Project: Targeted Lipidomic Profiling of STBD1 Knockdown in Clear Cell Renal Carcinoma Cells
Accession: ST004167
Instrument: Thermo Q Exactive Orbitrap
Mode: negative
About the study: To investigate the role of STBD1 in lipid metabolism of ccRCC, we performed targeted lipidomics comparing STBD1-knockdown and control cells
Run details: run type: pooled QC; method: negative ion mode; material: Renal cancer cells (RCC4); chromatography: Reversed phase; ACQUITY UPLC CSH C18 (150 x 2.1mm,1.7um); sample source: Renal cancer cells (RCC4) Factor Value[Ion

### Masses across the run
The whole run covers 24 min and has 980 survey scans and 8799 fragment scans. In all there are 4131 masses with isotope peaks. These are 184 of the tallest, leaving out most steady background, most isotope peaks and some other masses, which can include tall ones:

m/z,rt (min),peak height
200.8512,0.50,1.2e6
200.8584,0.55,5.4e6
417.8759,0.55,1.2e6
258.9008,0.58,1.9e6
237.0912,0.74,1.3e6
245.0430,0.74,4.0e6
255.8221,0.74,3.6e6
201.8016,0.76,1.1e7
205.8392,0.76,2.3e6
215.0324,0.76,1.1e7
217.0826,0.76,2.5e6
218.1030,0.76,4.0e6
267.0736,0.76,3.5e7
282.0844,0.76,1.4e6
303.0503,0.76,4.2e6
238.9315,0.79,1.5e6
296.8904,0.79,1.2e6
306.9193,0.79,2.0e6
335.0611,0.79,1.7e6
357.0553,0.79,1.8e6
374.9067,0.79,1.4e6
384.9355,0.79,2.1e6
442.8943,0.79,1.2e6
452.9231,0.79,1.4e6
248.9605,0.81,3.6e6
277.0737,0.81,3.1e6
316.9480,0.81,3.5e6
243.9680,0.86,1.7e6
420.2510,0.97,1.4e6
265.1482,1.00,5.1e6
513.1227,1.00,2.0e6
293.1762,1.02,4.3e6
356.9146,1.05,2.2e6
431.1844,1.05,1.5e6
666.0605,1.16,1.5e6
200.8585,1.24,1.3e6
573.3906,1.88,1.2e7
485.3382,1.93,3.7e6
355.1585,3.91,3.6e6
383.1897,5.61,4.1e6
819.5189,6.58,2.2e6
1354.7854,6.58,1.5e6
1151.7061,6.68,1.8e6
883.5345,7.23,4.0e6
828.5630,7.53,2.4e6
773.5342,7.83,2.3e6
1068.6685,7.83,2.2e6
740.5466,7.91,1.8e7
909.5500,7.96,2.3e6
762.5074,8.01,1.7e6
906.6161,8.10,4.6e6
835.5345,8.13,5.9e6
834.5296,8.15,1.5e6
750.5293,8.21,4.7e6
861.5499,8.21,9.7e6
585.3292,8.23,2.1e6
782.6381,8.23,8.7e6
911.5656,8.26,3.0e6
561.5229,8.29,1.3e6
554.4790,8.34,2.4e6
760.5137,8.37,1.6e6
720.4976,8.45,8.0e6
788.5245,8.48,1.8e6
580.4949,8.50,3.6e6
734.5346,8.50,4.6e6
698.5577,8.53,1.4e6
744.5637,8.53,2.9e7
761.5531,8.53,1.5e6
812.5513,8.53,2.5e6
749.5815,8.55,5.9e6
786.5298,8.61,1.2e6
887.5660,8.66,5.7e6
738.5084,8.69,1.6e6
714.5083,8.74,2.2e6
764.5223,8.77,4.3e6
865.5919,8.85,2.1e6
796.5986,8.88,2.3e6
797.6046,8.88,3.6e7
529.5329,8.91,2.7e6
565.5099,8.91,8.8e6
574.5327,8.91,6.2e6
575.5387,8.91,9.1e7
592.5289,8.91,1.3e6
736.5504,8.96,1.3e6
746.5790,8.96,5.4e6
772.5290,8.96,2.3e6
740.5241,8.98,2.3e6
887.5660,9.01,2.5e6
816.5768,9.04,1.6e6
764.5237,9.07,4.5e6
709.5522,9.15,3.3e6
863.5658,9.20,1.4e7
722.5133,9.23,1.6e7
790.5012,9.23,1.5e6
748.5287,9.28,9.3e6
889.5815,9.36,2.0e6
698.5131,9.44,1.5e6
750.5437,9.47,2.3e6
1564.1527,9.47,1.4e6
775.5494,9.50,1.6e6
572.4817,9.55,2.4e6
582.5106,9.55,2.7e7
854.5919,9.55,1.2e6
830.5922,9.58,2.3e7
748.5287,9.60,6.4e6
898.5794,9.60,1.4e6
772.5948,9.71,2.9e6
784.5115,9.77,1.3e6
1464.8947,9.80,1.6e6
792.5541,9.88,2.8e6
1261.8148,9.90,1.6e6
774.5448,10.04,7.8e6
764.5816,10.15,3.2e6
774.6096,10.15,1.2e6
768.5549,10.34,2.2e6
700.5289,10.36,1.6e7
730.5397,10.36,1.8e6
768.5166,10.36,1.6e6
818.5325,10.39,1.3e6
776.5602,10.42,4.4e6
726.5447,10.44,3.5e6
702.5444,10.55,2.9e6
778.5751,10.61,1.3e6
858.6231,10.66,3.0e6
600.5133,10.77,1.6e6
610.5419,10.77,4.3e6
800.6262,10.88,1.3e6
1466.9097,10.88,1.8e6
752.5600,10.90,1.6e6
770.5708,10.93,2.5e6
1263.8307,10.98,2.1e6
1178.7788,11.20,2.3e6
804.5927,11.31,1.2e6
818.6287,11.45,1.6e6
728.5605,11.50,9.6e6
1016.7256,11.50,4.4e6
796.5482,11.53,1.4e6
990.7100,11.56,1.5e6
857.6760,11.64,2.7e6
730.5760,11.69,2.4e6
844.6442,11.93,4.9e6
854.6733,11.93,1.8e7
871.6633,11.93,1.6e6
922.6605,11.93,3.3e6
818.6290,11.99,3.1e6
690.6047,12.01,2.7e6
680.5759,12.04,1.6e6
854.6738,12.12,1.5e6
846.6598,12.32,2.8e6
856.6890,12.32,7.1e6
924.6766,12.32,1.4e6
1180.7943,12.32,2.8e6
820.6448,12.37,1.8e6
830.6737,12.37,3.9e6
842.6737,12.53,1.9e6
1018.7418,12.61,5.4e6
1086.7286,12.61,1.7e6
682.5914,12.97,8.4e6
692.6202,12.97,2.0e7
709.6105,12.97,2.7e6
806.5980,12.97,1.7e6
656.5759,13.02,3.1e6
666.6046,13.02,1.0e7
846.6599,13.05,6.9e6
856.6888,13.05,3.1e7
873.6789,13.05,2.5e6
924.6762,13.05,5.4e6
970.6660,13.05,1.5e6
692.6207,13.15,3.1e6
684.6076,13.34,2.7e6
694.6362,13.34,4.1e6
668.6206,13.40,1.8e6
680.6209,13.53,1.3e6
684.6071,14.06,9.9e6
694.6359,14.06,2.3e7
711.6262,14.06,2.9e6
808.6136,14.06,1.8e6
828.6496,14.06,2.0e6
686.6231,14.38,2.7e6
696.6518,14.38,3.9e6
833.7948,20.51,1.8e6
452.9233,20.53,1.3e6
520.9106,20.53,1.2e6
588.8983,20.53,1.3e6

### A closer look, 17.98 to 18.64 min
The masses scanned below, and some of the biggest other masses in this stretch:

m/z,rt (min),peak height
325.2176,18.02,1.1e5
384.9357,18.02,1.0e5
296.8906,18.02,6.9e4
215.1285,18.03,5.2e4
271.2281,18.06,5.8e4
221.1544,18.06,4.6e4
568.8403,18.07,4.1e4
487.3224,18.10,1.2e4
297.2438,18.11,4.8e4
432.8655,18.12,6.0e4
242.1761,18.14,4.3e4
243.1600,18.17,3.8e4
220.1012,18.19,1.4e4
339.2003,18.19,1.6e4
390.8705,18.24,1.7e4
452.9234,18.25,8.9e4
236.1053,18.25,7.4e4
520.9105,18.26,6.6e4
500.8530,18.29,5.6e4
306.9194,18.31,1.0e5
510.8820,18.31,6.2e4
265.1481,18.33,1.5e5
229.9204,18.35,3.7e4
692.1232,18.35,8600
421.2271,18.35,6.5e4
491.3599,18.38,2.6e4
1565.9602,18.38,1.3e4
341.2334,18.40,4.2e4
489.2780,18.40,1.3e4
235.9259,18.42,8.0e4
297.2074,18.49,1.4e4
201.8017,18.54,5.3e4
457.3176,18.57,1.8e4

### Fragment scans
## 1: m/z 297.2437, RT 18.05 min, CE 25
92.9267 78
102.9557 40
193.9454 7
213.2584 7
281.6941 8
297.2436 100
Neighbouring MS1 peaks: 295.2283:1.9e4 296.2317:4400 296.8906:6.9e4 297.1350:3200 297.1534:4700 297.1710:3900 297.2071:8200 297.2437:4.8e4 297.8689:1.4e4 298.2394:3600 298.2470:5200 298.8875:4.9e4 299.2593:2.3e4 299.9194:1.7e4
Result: The ion is C18H33O3-. Some main peaks are unassigned, so the spectrum may be mixed. The spectrum may be mixed.

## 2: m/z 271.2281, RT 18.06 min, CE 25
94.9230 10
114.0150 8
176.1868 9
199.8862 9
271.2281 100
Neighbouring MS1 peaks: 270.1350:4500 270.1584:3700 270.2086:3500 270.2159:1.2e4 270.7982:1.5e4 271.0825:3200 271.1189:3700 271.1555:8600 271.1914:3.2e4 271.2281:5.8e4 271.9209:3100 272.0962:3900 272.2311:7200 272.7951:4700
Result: Best ion formula, uncertain: C16H31O3-. The spectrum may be mixed.

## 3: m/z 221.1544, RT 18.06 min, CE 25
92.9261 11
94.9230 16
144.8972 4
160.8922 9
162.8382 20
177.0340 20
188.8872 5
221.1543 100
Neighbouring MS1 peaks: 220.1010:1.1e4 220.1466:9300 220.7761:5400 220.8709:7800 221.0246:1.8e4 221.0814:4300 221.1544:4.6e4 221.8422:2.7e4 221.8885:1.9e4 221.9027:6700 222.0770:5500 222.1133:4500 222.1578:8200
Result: The ion is C14H21O2-. May be an in-source fragment.

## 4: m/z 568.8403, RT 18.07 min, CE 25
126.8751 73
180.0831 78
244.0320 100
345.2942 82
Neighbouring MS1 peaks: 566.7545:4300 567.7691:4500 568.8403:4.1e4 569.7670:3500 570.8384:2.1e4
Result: Likely inorganic or metal-containing ion. This scan alone may not settle the call. Confidence 0.78.

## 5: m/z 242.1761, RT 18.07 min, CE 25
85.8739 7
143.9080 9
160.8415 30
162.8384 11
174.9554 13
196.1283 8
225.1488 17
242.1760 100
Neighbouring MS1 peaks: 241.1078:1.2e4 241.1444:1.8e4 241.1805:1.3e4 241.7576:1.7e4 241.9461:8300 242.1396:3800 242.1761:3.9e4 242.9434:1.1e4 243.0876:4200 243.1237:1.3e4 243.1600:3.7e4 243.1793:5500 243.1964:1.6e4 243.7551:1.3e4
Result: Precursor loses NH3 to 225.1488. Best ion formula, uncertain: C13H24NO3-.

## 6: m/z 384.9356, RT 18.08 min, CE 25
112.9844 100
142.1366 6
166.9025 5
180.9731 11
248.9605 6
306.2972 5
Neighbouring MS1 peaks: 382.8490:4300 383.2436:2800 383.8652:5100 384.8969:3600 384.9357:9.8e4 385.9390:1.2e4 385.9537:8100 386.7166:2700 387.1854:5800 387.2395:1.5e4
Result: Likely salt cluster ion: C6O6F9Na2-. Confidence 0.96.

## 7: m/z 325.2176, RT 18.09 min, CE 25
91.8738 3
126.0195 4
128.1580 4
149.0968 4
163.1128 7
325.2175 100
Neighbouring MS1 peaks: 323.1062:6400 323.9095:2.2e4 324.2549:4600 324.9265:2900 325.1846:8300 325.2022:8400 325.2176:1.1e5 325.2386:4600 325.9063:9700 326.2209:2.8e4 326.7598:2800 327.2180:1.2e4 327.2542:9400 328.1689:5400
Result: Fragments: 163.1128 C11H15O-, 149.0968 C10H13O-. Best ion formula, uncertain: C22H29O2-. Confidence 0.88.

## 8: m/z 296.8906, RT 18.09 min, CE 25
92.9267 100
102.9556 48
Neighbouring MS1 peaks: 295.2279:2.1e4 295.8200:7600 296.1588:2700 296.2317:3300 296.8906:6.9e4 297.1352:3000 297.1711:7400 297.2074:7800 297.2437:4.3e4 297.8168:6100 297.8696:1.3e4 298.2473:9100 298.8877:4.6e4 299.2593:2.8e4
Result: Likely salt cluster ion: C3H3O6Cl2Na4-. This scan alone may not settle the call. Confidence 0.92.

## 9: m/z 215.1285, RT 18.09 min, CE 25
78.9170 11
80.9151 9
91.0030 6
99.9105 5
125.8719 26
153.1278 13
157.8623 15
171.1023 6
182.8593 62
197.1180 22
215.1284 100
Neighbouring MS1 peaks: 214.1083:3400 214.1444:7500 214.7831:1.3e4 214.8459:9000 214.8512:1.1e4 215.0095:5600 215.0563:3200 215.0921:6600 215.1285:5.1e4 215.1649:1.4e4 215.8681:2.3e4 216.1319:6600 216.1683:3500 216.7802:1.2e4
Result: Precursor loses H2O to 197.1180. Best ion formula, uncertain: C11H19O4-. This scan alone may not settle the call. The spectrum may be mixed.

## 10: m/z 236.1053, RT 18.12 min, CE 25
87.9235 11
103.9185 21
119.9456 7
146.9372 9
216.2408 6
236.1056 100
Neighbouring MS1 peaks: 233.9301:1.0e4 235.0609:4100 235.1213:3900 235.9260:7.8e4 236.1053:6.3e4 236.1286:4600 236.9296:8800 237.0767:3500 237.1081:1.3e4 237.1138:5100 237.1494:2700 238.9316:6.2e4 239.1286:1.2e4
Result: Likely inorganic or metal-containing ion. This scan alone may not settle the call. Confidence 0.78. The spectrum may be mixed.

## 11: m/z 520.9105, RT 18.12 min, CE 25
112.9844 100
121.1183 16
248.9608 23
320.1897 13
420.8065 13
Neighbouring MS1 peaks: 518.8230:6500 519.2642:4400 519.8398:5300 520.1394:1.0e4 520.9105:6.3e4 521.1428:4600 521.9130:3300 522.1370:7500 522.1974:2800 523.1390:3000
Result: Likely inorganic or metal-containing ion. Confidence 0.65.

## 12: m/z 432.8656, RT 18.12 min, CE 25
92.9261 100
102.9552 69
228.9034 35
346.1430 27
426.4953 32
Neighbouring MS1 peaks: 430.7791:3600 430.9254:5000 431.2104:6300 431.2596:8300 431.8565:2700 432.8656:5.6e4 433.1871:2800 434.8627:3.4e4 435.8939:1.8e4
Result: Likely inorganic or metal-containing ion. Confidence 0.65.

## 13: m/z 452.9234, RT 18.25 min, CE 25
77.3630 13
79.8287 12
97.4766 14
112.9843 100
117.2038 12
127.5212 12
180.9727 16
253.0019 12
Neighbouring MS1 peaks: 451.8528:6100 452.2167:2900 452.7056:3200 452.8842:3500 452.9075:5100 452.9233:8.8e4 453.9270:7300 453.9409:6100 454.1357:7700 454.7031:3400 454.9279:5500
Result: Likely inorganic or metal-containing ion. This scan alone may not settle the call. Confidence 0.78.

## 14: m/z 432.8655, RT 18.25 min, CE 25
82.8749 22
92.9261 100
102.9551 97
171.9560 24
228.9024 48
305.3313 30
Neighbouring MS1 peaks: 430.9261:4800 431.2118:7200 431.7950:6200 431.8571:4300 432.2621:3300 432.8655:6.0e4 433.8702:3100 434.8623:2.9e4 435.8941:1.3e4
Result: Likely inorganic or metal-containing ion. Confidence 0.80.

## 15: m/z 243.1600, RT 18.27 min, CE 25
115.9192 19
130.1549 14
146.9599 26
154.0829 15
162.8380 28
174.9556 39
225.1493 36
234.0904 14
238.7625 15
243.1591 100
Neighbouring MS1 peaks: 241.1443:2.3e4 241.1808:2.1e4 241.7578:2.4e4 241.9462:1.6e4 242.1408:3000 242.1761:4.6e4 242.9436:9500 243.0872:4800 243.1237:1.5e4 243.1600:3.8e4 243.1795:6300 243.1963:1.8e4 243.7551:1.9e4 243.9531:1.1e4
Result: Precursor loses H2O to 225.1493. Best ion formula, uncertain: C13H23O4-. This scan alone may not settle the call. The spectrum may be mixed.

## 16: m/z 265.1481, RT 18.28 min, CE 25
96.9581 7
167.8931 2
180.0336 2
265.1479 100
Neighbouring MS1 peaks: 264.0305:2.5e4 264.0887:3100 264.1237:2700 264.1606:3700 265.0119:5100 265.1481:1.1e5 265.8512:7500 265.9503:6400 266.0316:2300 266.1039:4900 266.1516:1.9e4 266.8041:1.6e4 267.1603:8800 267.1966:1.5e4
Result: Best ion formula, uncertain: C12H25O4S-.

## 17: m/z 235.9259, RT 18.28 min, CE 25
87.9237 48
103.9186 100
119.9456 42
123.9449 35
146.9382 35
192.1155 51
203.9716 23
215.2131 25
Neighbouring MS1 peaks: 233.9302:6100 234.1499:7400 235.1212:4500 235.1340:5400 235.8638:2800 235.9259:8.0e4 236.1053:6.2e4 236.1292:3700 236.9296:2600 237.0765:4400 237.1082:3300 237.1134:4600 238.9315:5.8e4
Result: Likely inorganic or metal-containing ion. Confidence 0.80.

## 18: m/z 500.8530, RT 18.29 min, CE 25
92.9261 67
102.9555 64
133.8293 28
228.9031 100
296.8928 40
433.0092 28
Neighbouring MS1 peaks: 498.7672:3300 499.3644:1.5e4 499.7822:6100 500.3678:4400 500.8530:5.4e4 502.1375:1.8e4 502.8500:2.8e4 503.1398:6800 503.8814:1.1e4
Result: Likely inorganic or metal-containing ion. Confidence 0.80.

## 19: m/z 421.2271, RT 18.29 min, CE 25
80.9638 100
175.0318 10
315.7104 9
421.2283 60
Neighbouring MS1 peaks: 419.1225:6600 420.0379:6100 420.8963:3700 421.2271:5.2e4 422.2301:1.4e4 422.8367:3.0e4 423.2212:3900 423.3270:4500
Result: Best ion formula, uncertain: C20H37O7S-.

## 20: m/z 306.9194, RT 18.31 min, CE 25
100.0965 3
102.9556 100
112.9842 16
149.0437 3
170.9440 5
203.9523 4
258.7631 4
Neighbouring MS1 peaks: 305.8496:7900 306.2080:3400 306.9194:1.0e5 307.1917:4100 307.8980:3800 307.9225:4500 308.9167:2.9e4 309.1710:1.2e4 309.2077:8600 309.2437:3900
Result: Likely salt cluster ion: C4O4ClF6Na2-. Confidence 0.94.

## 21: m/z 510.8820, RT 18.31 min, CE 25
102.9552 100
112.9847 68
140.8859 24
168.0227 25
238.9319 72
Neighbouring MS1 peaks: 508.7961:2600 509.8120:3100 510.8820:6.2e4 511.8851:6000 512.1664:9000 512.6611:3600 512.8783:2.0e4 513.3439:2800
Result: Likely inorganic or metal-containing ion. This scan alone may not settle the call. Confidence 0.78.

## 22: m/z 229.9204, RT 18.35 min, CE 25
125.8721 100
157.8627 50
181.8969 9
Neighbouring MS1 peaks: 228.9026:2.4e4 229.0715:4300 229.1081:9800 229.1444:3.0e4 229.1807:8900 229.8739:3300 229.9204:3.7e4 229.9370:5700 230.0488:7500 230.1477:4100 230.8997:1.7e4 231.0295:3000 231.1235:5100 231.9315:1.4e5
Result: Likely inorganic or metal-containing ion. Confidence 0.80.

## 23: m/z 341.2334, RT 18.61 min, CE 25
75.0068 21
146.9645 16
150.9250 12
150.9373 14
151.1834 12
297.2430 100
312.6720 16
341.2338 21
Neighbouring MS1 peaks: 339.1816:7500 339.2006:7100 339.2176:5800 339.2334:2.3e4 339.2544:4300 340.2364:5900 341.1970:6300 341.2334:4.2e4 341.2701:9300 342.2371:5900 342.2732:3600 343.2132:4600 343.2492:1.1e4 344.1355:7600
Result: Precursor loses CO2 to 297.2430. Best ion formula, uncertain: C19H33O5-. Confidence 0.79.

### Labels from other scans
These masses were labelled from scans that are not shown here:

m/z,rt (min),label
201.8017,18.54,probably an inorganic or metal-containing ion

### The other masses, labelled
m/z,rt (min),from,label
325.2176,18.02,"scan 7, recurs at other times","tentatively C22H29O2- (perhaps background, or a peak's tail)"
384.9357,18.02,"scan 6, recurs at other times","probably a salt cluster ion (perhaps background, or a peak's tail)"
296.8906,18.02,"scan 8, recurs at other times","probably a salt cluster ion (perhaps background, or a peak's tail)"
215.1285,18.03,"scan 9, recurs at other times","tentatively C11H19O4- (the spectrum may be mixed) (perhaps background, or a peak's tail)"
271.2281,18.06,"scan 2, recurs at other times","tentatively C16H31O3- (the spectrum may be mixed) (perhaps background, or a peak's tail)"
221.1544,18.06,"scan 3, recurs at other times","probably C14H21O2- (perhaps background, or a peak's tail)"
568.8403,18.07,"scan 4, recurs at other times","probably an inorganic or metal-containing ion (perhaps background, or a peak's tail)"
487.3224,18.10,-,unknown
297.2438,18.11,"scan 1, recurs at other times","probably C18H33O3- (the spectrum may be mixed) (perhaps background, or a peak's tail)"
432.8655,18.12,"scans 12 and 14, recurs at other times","probably an inorganic or metal-containing ion (perhaps background, or a peak's tail)"
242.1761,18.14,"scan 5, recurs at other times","tentatively C13H24NO3- (perhaps background, or a peak's tail)"
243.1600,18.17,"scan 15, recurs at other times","tentatively C13H23O4- (the spectrum may be mixed) (perhaps background, or a peak's tail)"
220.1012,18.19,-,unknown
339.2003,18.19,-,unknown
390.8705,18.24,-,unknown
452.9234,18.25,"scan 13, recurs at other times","probably an inorganic or metal-containing ion (perhaps background, or a peak's tail)"
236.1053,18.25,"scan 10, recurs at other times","probably an inorganic or metal-containing ion (perhaps background, or a peak's tail)"
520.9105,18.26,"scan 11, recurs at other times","probably an inorganic or metal-containing ion (perhaps background, or a peak's tail)"
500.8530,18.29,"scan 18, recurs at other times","probably an inorganic or metal-containing ion (perhaps background, or a peak's tail)"
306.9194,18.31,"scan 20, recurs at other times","probably a salt cluster ion (perhaps background, or a peak's tail)"
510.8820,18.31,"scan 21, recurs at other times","probably an inorganic or metal-containing ion (perhaps background, or a peak's tail)"
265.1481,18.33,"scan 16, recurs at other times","tentatively C12H25O4S- (perhaps background, or a peak's tail)"
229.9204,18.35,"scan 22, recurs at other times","probably an inorganic or metal-containing ion (perhaps background, or a peak's tail)"
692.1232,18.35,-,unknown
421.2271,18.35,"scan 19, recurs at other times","tentatively C20H37O7S- (perhaps background, or a peak's tail)"
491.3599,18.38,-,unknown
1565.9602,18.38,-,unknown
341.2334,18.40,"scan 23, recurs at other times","tentatively C19H33O5- (perhaps background, or a peak's tail)"
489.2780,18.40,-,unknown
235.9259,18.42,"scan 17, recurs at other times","probably an inorganic or metal-containing ion (perhaps background, or a peak's tail)"
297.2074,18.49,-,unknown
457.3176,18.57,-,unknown